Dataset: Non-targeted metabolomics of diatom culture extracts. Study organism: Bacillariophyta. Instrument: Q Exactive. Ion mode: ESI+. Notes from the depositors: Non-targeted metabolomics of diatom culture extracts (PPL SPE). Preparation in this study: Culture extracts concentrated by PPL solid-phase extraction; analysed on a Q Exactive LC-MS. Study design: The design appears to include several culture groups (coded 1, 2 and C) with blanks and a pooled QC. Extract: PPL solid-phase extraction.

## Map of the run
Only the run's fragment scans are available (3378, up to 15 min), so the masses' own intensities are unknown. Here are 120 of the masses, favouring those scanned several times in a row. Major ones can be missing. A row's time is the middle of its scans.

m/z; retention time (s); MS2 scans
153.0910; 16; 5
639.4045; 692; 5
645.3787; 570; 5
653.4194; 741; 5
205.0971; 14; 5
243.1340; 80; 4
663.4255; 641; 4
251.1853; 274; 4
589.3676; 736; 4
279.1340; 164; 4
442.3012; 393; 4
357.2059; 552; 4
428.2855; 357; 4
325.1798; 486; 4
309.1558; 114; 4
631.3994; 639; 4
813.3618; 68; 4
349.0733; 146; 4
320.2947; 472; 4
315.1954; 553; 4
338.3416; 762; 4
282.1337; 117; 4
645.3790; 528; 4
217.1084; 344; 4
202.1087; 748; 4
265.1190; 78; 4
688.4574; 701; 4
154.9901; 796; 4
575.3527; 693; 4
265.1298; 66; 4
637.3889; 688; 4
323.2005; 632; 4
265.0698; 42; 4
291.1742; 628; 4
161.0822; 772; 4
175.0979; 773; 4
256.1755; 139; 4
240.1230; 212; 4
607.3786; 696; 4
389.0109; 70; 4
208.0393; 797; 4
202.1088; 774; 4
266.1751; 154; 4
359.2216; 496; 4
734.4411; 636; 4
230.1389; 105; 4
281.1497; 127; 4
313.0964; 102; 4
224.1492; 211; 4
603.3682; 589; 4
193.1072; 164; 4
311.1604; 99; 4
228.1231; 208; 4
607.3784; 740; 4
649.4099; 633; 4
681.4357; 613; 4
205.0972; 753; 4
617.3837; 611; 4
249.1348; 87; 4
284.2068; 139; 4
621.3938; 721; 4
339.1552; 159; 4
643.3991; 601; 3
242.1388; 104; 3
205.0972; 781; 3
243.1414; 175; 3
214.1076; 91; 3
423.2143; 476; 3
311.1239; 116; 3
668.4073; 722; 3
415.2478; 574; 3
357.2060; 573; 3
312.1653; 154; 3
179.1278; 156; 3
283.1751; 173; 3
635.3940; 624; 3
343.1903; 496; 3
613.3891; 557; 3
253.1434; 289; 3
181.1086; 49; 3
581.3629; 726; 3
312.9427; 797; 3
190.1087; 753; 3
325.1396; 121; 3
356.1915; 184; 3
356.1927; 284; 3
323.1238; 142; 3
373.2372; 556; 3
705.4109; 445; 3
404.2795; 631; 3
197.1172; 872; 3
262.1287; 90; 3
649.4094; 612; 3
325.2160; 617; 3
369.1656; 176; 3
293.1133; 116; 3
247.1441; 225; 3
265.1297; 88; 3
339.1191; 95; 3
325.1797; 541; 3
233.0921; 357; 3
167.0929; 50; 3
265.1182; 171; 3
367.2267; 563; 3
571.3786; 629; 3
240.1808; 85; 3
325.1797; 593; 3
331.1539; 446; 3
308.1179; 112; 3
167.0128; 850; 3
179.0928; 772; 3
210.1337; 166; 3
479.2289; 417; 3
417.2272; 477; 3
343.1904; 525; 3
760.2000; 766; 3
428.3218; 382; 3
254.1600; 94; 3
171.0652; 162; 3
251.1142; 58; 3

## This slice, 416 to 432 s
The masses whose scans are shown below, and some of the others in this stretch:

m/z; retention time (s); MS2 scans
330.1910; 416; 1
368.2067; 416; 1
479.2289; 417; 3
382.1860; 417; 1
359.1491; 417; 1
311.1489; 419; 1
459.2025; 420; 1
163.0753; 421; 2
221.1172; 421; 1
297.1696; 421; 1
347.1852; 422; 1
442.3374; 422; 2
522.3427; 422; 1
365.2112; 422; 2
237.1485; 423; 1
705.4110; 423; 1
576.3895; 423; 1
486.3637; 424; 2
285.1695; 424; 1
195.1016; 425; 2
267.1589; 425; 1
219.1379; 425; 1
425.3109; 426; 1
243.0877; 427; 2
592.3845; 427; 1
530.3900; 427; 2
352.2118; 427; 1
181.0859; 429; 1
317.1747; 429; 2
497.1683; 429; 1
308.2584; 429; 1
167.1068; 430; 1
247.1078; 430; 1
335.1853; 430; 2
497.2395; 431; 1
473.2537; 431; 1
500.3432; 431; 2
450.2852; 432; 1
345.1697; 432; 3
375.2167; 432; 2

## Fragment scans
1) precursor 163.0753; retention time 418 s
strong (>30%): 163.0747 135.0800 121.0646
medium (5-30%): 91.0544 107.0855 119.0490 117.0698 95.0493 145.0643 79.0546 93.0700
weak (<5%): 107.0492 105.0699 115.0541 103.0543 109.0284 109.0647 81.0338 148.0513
Ion formula C10H11O2+; adduct and structure open. (p = 1.00).
Peak formulas, by exact mass:
  79.0546 C6H7+ loss of C4H4O2
  91.0544 C7H7+ loss of C3H4O2
  93.0700 C7H9+ loss of C3H2O2
  95.0493 C6H7O+ loss of C4H4O
  103.0543 C8H7+ loss of C2H4O2
  105.0699 C8H9+ loss of C2H2O2
  107.0492 C7H7O+ loss of C3H4O
  107.0855 C8H11+ loss of C2O2
  109.0284 C6H5O2+ loss of C4H6
  109.0647 C7H9O+ loss of C3H2O
  115.0541 C9H7+ loss of CH4O2
  117.0698 C9H9+ loss of CH2O2
  119.0490 C8H7O+ loss of C2H4O
  121.0646 C8H9O+ loss of C2H2O
  145.0643 C10H9O+ loss of H2O
  163.0747 C10H11O2+ (precursor)

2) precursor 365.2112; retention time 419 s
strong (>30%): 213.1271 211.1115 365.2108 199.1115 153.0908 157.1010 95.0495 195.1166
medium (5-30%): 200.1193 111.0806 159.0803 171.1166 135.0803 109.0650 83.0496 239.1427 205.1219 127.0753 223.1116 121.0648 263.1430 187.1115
Ion formula C24H29O3+; adduct and structure open. (p = 1.00).
Peak formulas, by exact mass:
  83.0496 C5H7O+
  95.0495 C6H7O+
  109.0650 C7H9O+
  111.0806 C7H11O+
  121.0648 C8H9O+
  127.0753 C7H11O2+
  153.0908 C9H13O2+
  157.1010 C12H13+
  159.0803 C11H11O+
  171.1166 C13H15+ loss of C11H14O3
  187.1115 C13H15O+ loss of C11H14O2
  195.1166 C15H15+ loss of C9H14O3
  199.1115 C14H15O+ loss of C10H14O2
  200.1193 C14H16O+•
  205.1219 C13H17O2+ loss of C11H12O
  211.1115 C15H15O+ loss of C9H14O2
  213.1271 C15H17O+ loss of C9H12O2
  223.1116 C16H15O+ loss of C8H14O2
  239.1427 C17H19O+ loss of C7H10O2
  263.1430 C19H19O+ loss of C5H10O2
  365.2108 C24H29O3+ (precursor)

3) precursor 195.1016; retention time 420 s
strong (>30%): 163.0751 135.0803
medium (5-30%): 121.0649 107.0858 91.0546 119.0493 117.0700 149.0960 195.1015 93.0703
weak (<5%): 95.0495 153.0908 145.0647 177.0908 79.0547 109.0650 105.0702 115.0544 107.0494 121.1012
Level 3: related to the [M+H-H2O]+ ion of Vanylglycol, COc1cc(C(O)CO)ccc1O, with +C2H4 (+28.0313 Da). That gives C11H15O3+. The formula is firmer than the structure.
Peak formulas, by exact mass:
  79.0547 C6H7+ loss of C5H8O3
  91.0546 C7H7+ loss of C4H8O3
  95.0495 C6H7O+ loss of C5H8O2
  107.0494 C7H7O+ loss of C4H8O2
  107.0858 C8H11+ loss of C3H4O3
  121.0649 C8H9O+ loss of C3H6O2
  153.0908 C9H13O2+ loss of C2H2O
  163.0751 C10H11O2+ loss of CH4O
  177.0908 C11H13O2+ loss of H2O
  195.1015 C11H15O3+ (precursor)

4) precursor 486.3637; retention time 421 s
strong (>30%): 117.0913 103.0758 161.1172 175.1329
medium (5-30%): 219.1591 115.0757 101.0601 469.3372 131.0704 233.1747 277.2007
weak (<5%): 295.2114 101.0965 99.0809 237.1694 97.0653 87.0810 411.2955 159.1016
Ion C23H52NO9+, likely [M+NH4]+ of C23H48O9; structure open. (p = 0.99).
Peak formulas, by exact mass:
  99.0809 C6H11O+
  101.0601 C5H9O2+
  101.0965 C6H13O+
  103.0758 C5H11O2+
  115.0757 C6H11O2+
  117.0913 C6H13O2+
  131.0704 C6H11O3+
  161.1172 C8H17O3+
  175.1329 C9H19O3+
  219.1591 C11H23O4+
  233.1747 C12H25O4+
  295.2114 C14H31O6+ loss of C9H21NO3
  469.3372 C23H49O9+ loss of NH3

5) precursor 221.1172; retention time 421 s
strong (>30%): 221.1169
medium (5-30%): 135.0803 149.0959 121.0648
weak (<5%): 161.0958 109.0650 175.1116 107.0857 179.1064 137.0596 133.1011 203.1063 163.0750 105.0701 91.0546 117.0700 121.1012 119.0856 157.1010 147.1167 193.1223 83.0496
Ion formula C13H17O3+; adduct and structure open. (p = 1.00).
Peak formulas, by exact mass:
  91.0546 C7H7+ loss of C6H10O3
  105.0701 C8H9+ loss of C5H8O3
  107.0857 C8H11+ loss of C5H6O3
  109.0650 C7H9O+ loss of C6H8O2
  117.0700 C9H9+ loss of C4H8O3
  121.0648 C8H9O+ loss of C5H8O2
  137.0596 C8H9O2+ loss of C5H8O
  161.0958 C11H13O+ loss of C2H4O2
  163.0750 C10H11O2+ loss of C3H6O
  175.1116 C12H15O+ loss of CH2O2
  179.1064 C11H15O2+ loss of C2H2O
  203.1063 C13H15O2+ loss of H2O
  221.1169 C13H17O3+ (precursor)

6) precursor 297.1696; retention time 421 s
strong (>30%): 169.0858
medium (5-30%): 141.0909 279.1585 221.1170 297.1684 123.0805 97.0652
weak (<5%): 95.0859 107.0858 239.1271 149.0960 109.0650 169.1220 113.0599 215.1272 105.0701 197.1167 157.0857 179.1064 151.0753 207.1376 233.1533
Ion formula C16H25O5+; adduct and structure open. (p = 1.00).
Peak formulas, by exact mass:
  95.0859 C7H11+
  97.0652 C6H9O+
  107.0858 C8H11+ loss of C8H14O5
  109.0650 C7H9O+ loss of C9H16O4
  141.0909 C8H13O2+ loss of C8H12O3
  169.0858 C9H13O3+ loss of C7H12O2
  221.1170 C13H17O3+ loss of C3H8O2
  239.1271 C13H19O4+ loss of C3H6O
  279.1585 C16H23O4+ loss of H2O
  297.1684 C16H25O5+ (precursor)
Ranked candidates for C16H24O5 [M+H]+:
  CCC1C(=O)OC2OC3(C)CCC4C(C)CCC1C24OO3 10%
  CC1CCC2C(C)(C)C(=O)OC3OC4(C)CCC1C32OO4 3%
  not listed 87%

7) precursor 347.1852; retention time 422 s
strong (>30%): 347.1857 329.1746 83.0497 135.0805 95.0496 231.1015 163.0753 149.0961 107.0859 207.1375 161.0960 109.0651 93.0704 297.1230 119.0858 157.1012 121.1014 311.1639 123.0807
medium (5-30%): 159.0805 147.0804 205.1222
Ion formula C20H27O5+; adduct and structure open. (p = 1.00).
Peak formulas, by exact mass:
  83.0497 C5H7O+
  93.0704 C7H9+
  95.0496 C6H7O+
  107.0859 C8H11+
  109.0651 C7H9O+
  119.0858 C9H11+
  147.0804 C10H11O+
  157.1012 C12H13+ loss of C8H14O5
  159.0805 C11H11O+ loss of C9H16O4
  161.0960 C11H13O+ loss of C9H14O4
  163.0753 C10H11O2+ loss of C10H16O3
  205.1222 C13H17O2+ loss of C7H10O3
  207.1375 C13H19O2+ loss of C7H8O3
  231.1015 C14H15O3+ loss of C6H12O2
  311.1639 C20H23O3+ loss of 2 H2O
  329.1746 C20H25O4+ loss of H2O
  347.1857 C20H27O5+ (precursor)

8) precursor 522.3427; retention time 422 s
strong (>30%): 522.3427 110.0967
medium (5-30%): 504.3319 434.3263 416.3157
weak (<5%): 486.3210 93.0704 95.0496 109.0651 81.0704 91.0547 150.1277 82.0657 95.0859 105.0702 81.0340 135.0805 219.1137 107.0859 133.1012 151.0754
Ion formula C29H48NO7+; adduct and structure open. (p = 0.99).
Peak formulas, by exact mass:
  93.0704 C7H9+
  95.0496 C6H7O+
  110.0967 C7H12N+
  416.3157 C26H42NO3+ loss of C3H6O4
  434.3263 C26H44NO4+ loss of C3H4O3
  486.3210 C29H44NO5+ loss of 2 H2O
  504.3319 C29H46NO6+ loss of H2O
  522.3427 C29H48NO7+ (precursor)

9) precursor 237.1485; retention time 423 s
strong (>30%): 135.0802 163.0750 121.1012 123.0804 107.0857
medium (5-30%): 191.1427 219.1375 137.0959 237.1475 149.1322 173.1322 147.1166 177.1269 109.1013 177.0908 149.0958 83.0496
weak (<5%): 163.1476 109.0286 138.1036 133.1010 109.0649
Ion C14H21O3+, likely [M+H]+ of C14H20O3; structure open. (p = 0.97). Class: Prenol lipids.
Peak formulas, by exact mass:
  83.0496 C5H7O+ loss of C9H14O2
  107.0857 C8H11+ loss of C6H10O3
  109.0286 C6H5O2+ loss of C8H16O
  109.0649 C7H9O+ loss of C7H12O2
  109.1013 C8H13+ loss of C6H8O3
  137.0959 C9H13O+ loss of C5H8O2
  147.1166 C11H15+ loss of C3H6O3
  149.1322 C11H17+ loss of C3H4O3
  163.0750 C10H11O2+ loss of C4H10O
  163.1476 C12H19+ loss of C2H2O3
  173.1322 C13H17+ loss of CH2O2 + H2O
  177.0908 C11H13O2+ loss of C3H8O
  177.1269 C12H17O+ loss of C2H4O2
  191.1427 C13H19O+ loss of CH2O2
  219.1375 C14H19O2+ loss of H2O
  237.1475 C14H21O3+ (precursor)

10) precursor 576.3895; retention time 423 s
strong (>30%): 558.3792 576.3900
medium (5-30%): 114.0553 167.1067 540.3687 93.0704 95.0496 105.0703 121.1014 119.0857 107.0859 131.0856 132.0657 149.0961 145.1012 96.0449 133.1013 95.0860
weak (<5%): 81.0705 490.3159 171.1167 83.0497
Ion formula C33H54NO7+; adduct and structure open. (p = 1.00).
Peak formulas, by exact mass:
  81.0705 C6H9+
  83.0497 C5H7O+
  93.0704 C7H9+
  95.0496 C6H7O+
  95.0860 C7H11+
  96.0449 C5H6NO+
  105.0703 C8H9+
  107.0859 C8H11+
  114.0553 C5H8NO2+
  119.0857 C9H11+
  131.0856 C10H11+
  132.0657 C5H10NO3+
  167.1067 C10H15O2+
  171.1167 C13H15+
  490.3159 C28H44NO6+ loss of C5H10O
  540.3687 C33H50NO5+ loss of 2 H2O
  558.3792 C33H52NO6+ loss of H2O
  576.3900 C33H54NO7+ (precursor)

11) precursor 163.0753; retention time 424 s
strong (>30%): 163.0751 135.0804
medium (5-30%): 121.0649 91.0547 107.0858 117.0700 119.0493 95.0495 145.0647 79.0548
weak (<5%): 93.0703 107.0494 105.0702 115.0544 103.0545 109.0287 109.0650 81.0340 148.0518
Ion formula C10H11O2+; adduct and structure open. (p = 1.00).
Peak formulas, by exact mass:
  79.0548 C6H7+ loss of C4H4O2
  91.0547 C7H7+ loss of C3H4O2
  93.0703 C7H9+ loss of C3H2O2
  95.0495 C6H7O+ loss of C4H4O
  103.0545 C8H7+ loss of C2H4O2
  105.0702 C8H9+ loss of C2H2O2
  107.0494 C7H7O+ loss of C3H4O
  107.0858 C8H11+ loss of C2O2
  109.0287 C6H5O2+ loss of C4H6
  109.0650 C7H9O+ loss of C3H2O
  115.0544 C9H7+ loss of CH4O2
  117.0700 C9H9+ loss of CH2O2
  119.0493 C8H7O+ loss of C2H4O
  121.0649 C8H9O+ loss of C2H2O
  145.0647 C10H9O+ loss of H2O
  163.0751 C10H11O2+ (precursor)

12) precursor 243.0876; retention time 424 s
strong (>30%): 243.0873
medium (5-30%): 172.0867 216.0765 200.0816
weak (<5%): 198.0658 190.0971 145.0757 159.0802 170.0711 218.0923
Neutral formula C12H10N4O2 ([M+H]+); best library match lumichrome, SMILES Cc1cc2nc3nc(O)nc(O)c3nc2cc1C. Class: Organoheterocyclic compounds > Pteridines and derivatives.
Peak formulas, by exact mass:
  172.0867 C10H10N3+ loss of C2HNO2
  198.0658 C11H8N3O+ loss of CH3NO
  200.0816 C11H10N3O+ loss of HNCO
  216.0765 C11H10N3O2+ loss of HCN
  243.0873 C12H11N4O2+ (precursor)

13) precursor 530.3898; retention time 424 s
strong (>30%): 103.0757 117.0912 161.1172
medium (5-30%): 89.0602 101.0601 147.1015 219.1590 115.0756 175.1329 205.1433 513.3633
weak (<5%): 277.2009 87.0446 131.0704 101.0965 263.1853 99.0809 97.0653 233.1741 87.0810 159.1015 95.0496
Ion C25H56NO10+, likely [M+NH4]+ of C25H52O10; structure open. (p = 0.97). Class: Organooxygen compounds.
Peak formulas, by exact mass:
  87.0446 C4H7O2+
  89.0602 C4H9O2+
  99.0809 C6H11O+
  101.0601 C5H9O2+
  101.0965 C6H13O+
  103.0757 C5H11O2+
  115.0756 C6H11O2+
  117.0912 C6H13O2+
  131.0704 C6H11O3+
  147.1015 C7H15O3+
  161.1172 C8H17O3+
  175.1329 C9H19O3+
  205.1433 C10H21O4+
  219.1590 C11H23O4+
  263.1853 C13H27O5+
  277.2009 C14H29O5+
  513.3633 C25H53O10+ loss of NH3

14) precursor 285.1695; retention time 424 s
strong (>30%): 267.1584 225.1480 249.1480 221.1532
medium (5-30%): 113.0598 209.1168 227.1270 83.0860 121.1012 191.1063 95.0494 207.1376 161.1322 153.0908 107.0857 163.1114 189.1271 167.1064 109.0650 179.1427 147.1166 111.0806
Ion C15H25O5+, likely [M+H]+ of C15H24O5; structure open. (p = 0.95).
Peak formulas, by exact mass:
  83.0860 C6H11+
  95.0494 C6H7O+ loss of C9H18O4
  107.0857 C8H11+ loss of C7H14O5
  109.0650 C7H9O+ loss of C8H16O4
  111.0806 C7H11O+ loss of C8H14O4
  113.0598 C6H9O2+ loss of C9H16O3
  147.1166 C11H15+ loss of C4H10O5
  153.0908 C9H13O2+ loss of C6H12O3
  161.1322 C12H17+ loss of C3H8O5
  163.1114 C11H15O+ loss of C4H10O4
  167.1064 C10H15O2+ loss of C5H10O3
  179.1427 C12H19O+ loss of C3H6O4
  189.1271 C13H17O+
  191.1063 C12H15O2+
  207.1376 C13H19O2+ loss of C2H6O3
  209.1168 C12H17O3+ loss of C3H8O2
  221.1532 C14H21O2+ loss of CH2O2 + H2O
  225.1480 C13H21O3+ loss of C2H4O2
  227.1270 C12H19O4+ loss of C3H6O
  249.1480 C15H21O3+ loss of 2 H2O
  267.1584 C15H23O4+ loss of H2O

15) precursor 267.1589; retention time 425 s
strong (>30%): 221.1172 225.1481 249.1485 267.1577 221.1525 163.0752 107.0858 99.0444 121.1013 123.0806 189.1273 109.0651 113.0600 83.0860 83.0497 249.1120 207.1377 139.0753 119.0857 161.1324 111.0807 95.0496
Elutes with scan 14, and the two masses fit one molecule, C15H24O5, as [M+H]+ there and [M+H-H2O]+ here. The ion is then C15H23O4+.
Peak formulas, by exact mass:
  83.0497 C5H7O+ loss of C10H16O3
  83.0860 C6H11+ loss of C9H12O4
  95.0496 C6H7O+ loss of C9H16O3
  99.0444 C5H7O2+ loss of C10H16O2
  107.0858 C8H11+ loss of C7H12O4
  109.0651 C7H9O+ loss of C8H14O3
  111.0807 C7H11O+ loss of C8H12O3
  113.0600 C6H9O2+ loss of C9H14O2
  119.0857 C9H11+ loss of C6H12O4
  139.0753 C8H11O2+ loss of C7H12O2
  161.1324 C12H17+ loss of C3H6O4
  163.0752 C10H11O2+ loss of C5H12O2
  189.1273 C13H17O+ loss of C2H6O3
  207.1377 C13H19O2+ loss of C2H4O2
  221.1172 C13H17O3+ loss of C2H6O
  225.1481 C13H21O3+ loss of C2H2O
  249.1485 C15H21O3+ loss of H2O
  267.1577 C15H23O4+ (precursor)

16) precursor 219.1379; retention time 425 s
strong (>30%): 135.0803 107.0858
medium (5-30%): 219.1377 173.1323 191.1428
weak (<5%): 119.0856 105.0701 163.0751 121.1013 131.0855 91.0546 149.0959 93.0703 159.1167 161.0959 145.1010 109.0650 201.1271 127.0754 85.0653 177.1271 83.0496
Ion formula C14H19O2+; adduct and structure open. (p = 1.00).
Peak formulas, by exact mass:
  105.0701 C8H9+ loss of C6H10O2
  107.0858 C8H11+ loss of C6H8O2
  119.0856 C9H11+ loss of C5H8O2
  163.0751 C10H11O2+ loss of C4H8
  173.1323 C13H17+ loss of CH2O2
  191.1428 C13H19O+ loss of CO
  219.1377 C14H19O2+ (precursor)

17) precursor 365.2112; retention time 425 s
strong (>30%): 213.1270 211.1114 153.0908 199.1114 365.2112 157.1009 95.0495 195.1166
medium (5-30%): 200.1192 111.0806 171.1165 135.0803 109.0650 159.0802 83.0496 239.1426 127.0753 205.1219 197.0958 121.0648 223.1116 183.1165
Ion formula C24H29O3+; adduct and structure open. (p = 1.00).
Peak formulas, by exact mass:
  83.0496 C5H7O+
  95.0495 C6H7O+
  109.0650 C7H9O+
  111.0806 C7H11O+
  121.0648 C8H9O+
  127.0753 C7H11O2+
  153.0908 C9H13O2+
  157.1009 C12H13+
  159.0802 C11H11O+
  171.1165 C13H15+ loss of C11H14O3
  183.1165 C14H15+ loss of C10H14O3
  195.1166 C15H15+ loss of C9H14O3
  197.0958 C14H13O+ loss of C10H16O2
  199.1114 C14H15O+ loss of C10H14O2
  200.1192 C14H16O+•
  205.1219 C13H17O2+ loss of C11H12O
  211.1114 C15H15O+ loss of C9H14O2
  213.1270 C15H17O+ loss of C9H12O2
  223.1116 C16H15O+ loss of C8H14O2
  239.1426 C17H19O+ loss of C7H10O2
  365.2112 C24H29O3+ (precursor)

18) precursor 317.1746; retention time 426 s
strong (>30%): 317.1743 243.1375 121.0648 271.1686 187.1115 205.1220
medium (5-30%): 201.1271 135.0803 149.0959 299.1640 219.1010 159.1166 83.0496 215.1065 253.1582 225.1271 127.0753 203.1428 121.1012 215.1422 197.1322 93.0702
Ion formula C19H25O4+; adduct and structure open. (p = 0.99).
Peak formulas, by exact mass:
  83.0496 C5H7O+
  93.0702 C7H9+
  121.0648 C8H9O+ loss of C11H16O3
  127.0753 C7H11O2+ loss of C12H14O2
  159.1166 C12H15+ loss of C7H10O4
  187.1115 C13H15O+ loss of C6H10O3
  197.1322 C15H17+ loss of C4H8O4
  201.1271 C14H17O+ loss of C5H8O3
  203.1428 C14H19O+ loss of C5H6O3
  205.1220 C13H17O2+ loss of C6H8O2
  215.1065 C14H15O2+ loss of C5H10O2
  219.1010 C13H15O3+ loss of C6H10O
  225.1271 C16H17O+ loss of C3H8O3
  243.1375 C16H19O2+ loss of C3H6O2
  253.1582 C18H21O+ loss of CH2O2 + H2O
  271.1686 C18H23O2+ loss of CH2O2
  299.1640 C19H23O3+ loss of H2O
  317.1743 C19H25O4+ (precursor)

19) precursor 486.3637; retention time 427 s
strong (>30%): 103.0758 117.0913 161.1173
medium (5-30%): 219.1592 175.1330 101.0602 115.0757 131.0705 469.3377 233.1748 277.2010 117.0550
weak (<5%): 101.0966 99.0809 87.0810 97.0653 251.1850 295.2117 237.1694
Ion C23H52NO9+, likely [M+NH4]+ of C23H48O9; structure open. (p = 0.99).
Peak formulas, by exact mass:
  101.0602 C5H9O2+
  101.0966 C6H13O+
  103.0758 C5H11O2+
  115.0757 C6H11O2+
  117.0550 C5H9O3+
  117.0913 C6H13O2+
  131.0705 C6H11O3+
  161.1173 C8H17O3+
  175.1330 C9H19O3+
  219.1592 C11H23O4+
  233.1748 C12H25O4+
  469.3377 C23H49O9+ loss of NH3

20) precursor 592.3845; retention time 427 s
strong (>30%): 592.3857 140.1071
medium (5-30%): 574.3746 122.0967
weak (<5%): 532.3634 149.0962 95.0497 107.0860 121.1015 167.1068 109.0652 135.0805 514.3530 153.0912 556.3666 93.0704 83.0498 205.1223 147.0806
Ion formula C33H54NO8+; adduct and structure open. (p = 0.91).
Peak formulas, by exact mass:
  95.0497 C6H7O+
  122.0967 C8H12N+
  140.1071 C8H14NO+
  532.3634 C31H50NO6+ loss of C2H4O2
  574.3746 C33H52NO7+ loss of H2O
  592.3857 C33H54NO8+ (precursor)

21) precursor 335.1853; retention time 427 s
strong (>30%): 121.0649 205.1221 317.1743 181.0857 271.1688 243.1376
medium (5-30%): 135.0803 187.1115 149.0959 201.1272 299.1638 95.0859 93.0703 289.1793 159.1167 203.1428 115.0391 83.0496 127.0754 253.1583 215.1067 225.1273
Ion formula C19H27O5+; adduct and structure open. (p = 0.99).
Peak formulas, by exact mass:
  83.0496 C5H7O+
  93.0703 C7H9+
  95.0859 C7H11+
  115.0391 C5H7O3+
  121.0649 C8H9O+
  127.0754 C7H11O2+
  159.1167 C12H15+ loss of C7H12O5
  181.0857 C10H13O3+ loss of C9H14O2
  187.1115 C13H15O+ loss of C6H12O4
  201.1272 C14H17O+ loss of C5H10O4
  203.1428 C14H19O+ loss of C5H8O4
  205.1221 C13H17O2+ loss of C6H10O3
  215.1067 C14H15O2+ loss of C5H12O3
  225.1273 C16H17O+
  243.1376 C16H19O2+ loss of C3H8O3
  253.1583 C18H21O+
  271.1688 C18H23O2+ loss of CH2O2 + H2O
  289.1793 C18H25O3+ loss of CH2O2
  299.1638 C19H23O3+ loss of 2 H2O
  317.1743 C19H25O4+ loss of H2O

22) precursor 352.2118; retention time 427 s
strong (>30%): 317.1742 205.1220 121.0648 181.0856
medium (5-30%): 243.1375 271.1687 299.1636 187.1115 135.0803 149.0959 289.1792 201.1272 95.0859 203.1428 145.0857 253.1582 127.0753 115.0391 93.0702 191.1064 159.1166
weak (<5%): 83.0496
Ion formula C19H30NO5+; adduct and structure open. (p = 1.00).
Peak formulas, by exact mass:
  83.0496 C5H7O+
  93.0702 C7H9+
  95.0859 C7H11+
  115.0391 C5H7O3+
  121.0648 C8H9O+
  127.0753 C7H11O2+
  159.1166 C12H15+ loss of C7H15NO5
  181.0856 C10H13O3+ loss of C9H17NO2
  187.1115 C13H15O+ loss of C6H15NO4
  191.1064 C12H15O2+ loss of C7H15NO3
  201.1272 C14H17O+ loss of C5H13NO4
  203.1428 C14H19O+ loss of C5H11NO4
  205.1220 C13H17O2+ loss of C6H13NO3
  243.1375 C16H19O2+
  253.1582 C18H21O+
  271.1687 C18H23O2+
  289.1792 C18H25O3+ loss of CH5NO2
  299.1636 C19H23O3+ loss of 2 H2O + NH3
  317.1742 C19H25O4+ loss of H2O + NH3

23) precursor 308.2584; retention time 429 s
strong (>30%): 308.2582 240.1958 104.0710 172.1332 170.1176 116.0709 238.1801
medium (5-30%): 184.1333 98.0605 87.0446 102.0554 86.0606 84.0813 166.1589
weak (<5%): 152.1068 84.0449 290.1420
Ion formula C19H34NO2+; adduct and structure open. (p = 1.00).
Peak formulas, by exact mass:
  84.0813 C5H10N+
  86.0606 C4H8NO+
  87.0446 C4H7O2+
  98.0605 C5H8NO+
  102.0554 C4H8NO2+
  104.0710 C4H10NO2+
  116.0709 C5H10NO2+ loss of C14H24
  152.1068 C9H14NO+ loss of C10H20O
  166.1589 C11H20N+ loss of C8H14O2
  170.1176 C9H16NO2+ loss of C10H18
  172.1332 C9H18NO2+ loss of C10H16
  184.1333 C10H18NO2+ loss of C9H16
  238.1801 C14H24NO2+ loss of C5H10
  240.1958 C14H26NO2+ loss of C5H8
  308.2582 C19H34NO2+ (precursor)

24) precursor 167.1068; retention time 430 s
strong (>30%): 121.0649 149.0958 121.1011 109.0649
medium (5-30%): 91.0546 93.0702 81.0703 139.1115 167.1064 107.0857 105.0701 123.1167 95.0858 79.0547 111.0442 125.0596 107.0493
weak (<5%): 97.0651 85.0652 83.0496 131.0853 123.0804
Ion formula C10H15O2+; adduct and structure open. (p = 1.00).
Peak formulas, by exact mass:
  79.0547 C6H7+ loss of C4H8O2
  81.0703 C6H9+ loss of C4H6O2
  83.0496 C5H7O+ loss of C5H8O
  85.0652 C5H9O+ loss of C5H6O
  91.0546 C7H7+ loss of C3H8O2
  93.0702 C7H9+ loss of C3H6O2
  95.0858 C7H11+ loss of C3H4O2
  97.0651 C6H9O+ loss of C4H6O
  105.0701 C8H9+ loss of C2H6O2
  107.0493 C7H7O+ loss of C3H8O
  107.0857 C8H11+ loss of C2H4O2
  109.0649 C7H9O+ loss of C3H6O
  111.0442 C6H7O2+ loss of C4H8
  121.0649 C8H9O+ loss of C2H6O
  123.1167 C9H15+ loss of CO2
  125.0596 C7H9O2+ loss of C3H6
  131.0853 C10H11+ loss of 2 H2O
  139.1115 C9H15O+ loss of CO
  167.1064 C10H15O2+ (precursor)

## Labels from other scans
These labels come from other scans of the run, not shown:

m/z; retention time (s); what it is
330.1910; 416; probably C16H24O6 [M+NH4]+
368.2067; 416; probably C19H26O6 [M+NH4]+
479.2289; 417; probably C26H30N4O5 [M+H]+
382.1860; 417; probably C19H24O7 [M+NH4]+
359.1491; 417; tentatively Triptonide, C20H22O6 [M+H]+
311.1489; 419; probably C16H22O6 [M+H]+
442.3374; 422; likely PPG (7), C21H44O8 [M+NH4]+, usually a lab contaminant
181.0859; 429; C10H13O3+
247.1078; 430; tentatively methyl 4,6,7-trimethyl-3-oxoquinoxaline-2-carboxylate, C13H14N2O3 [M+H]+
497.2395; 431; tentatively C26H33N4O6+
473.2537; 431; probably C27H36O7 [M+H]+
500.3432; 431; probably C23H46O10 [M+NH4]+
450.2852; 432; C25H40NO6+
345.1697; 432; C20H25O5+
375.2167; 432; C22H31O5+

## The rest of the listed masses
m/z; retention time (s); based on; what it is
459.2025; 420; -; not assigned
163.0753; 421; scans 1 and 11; C10H11O2+
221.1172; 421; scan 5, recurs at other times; C13H17O3+ (perhaps background, or a peak's tail)
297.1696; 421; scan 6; C16H25O5+
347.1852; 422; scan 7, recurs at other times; C20H27O5+ (perhaps background, or a peak's tail)
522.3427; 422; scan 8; C29H48NO7+
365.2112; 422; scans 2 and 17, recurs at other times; C24H29O3+ (perhaps background, or a peak's tail)
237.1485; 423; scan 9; probably C14H20O3 [M+H]+
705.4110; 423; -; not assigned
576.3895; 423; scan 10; C33H54NO7+
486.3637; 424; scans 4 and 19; probably C23H48O9 [M+NH4]+
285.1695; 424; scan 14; probably C15H24O5 [M+H]+
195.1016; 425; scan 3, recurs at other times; C11H15O3+ (perhaps background, or a peak's tail)
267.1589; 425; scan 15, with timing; probably [M+H-H2O]+ of the molecule that gives 285.1695 (C15H24O5)
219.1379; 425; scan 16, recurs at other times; C14H19O2+ (perhaps background, or a peak's tail)
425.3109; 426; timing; probably [M+H]+ of the molecule that gives 442.3374 (likely PPG (7)), usually a lab contaminant
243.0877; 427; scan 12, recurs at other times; putatively lumichrome, C12H10N4O2 [M+H]+ (perhaps background, or a peak's tail)
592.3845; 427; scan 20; C33H54NO8+
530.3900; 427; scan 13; probably C25H52O10 [M+NH4]+
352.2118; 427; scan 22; C19H30NO5+
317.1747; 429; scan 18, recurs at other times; C19H25O4+ (perhaps background, or a peak's tail)
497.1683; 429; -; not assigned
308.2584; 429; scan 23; C19H34NO2+
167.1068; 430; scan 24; C10H15O2+
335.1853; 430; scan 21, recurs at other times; C19H27O5+ (perhaps background, or a peak's tail)

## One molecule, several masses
- At 422 s, 2 masses probably come from one molecule, likely PPG (7) (C21H44O8), usually a lab contaminant: 442.3374 [M+NH4]+ and 425.3109 [M+H]+.
- At 424 s, 2 masses probably come from one molecule, C15H24O5: 285.1695 [M+H]+ and 267.1589 [M+H-H2O]+.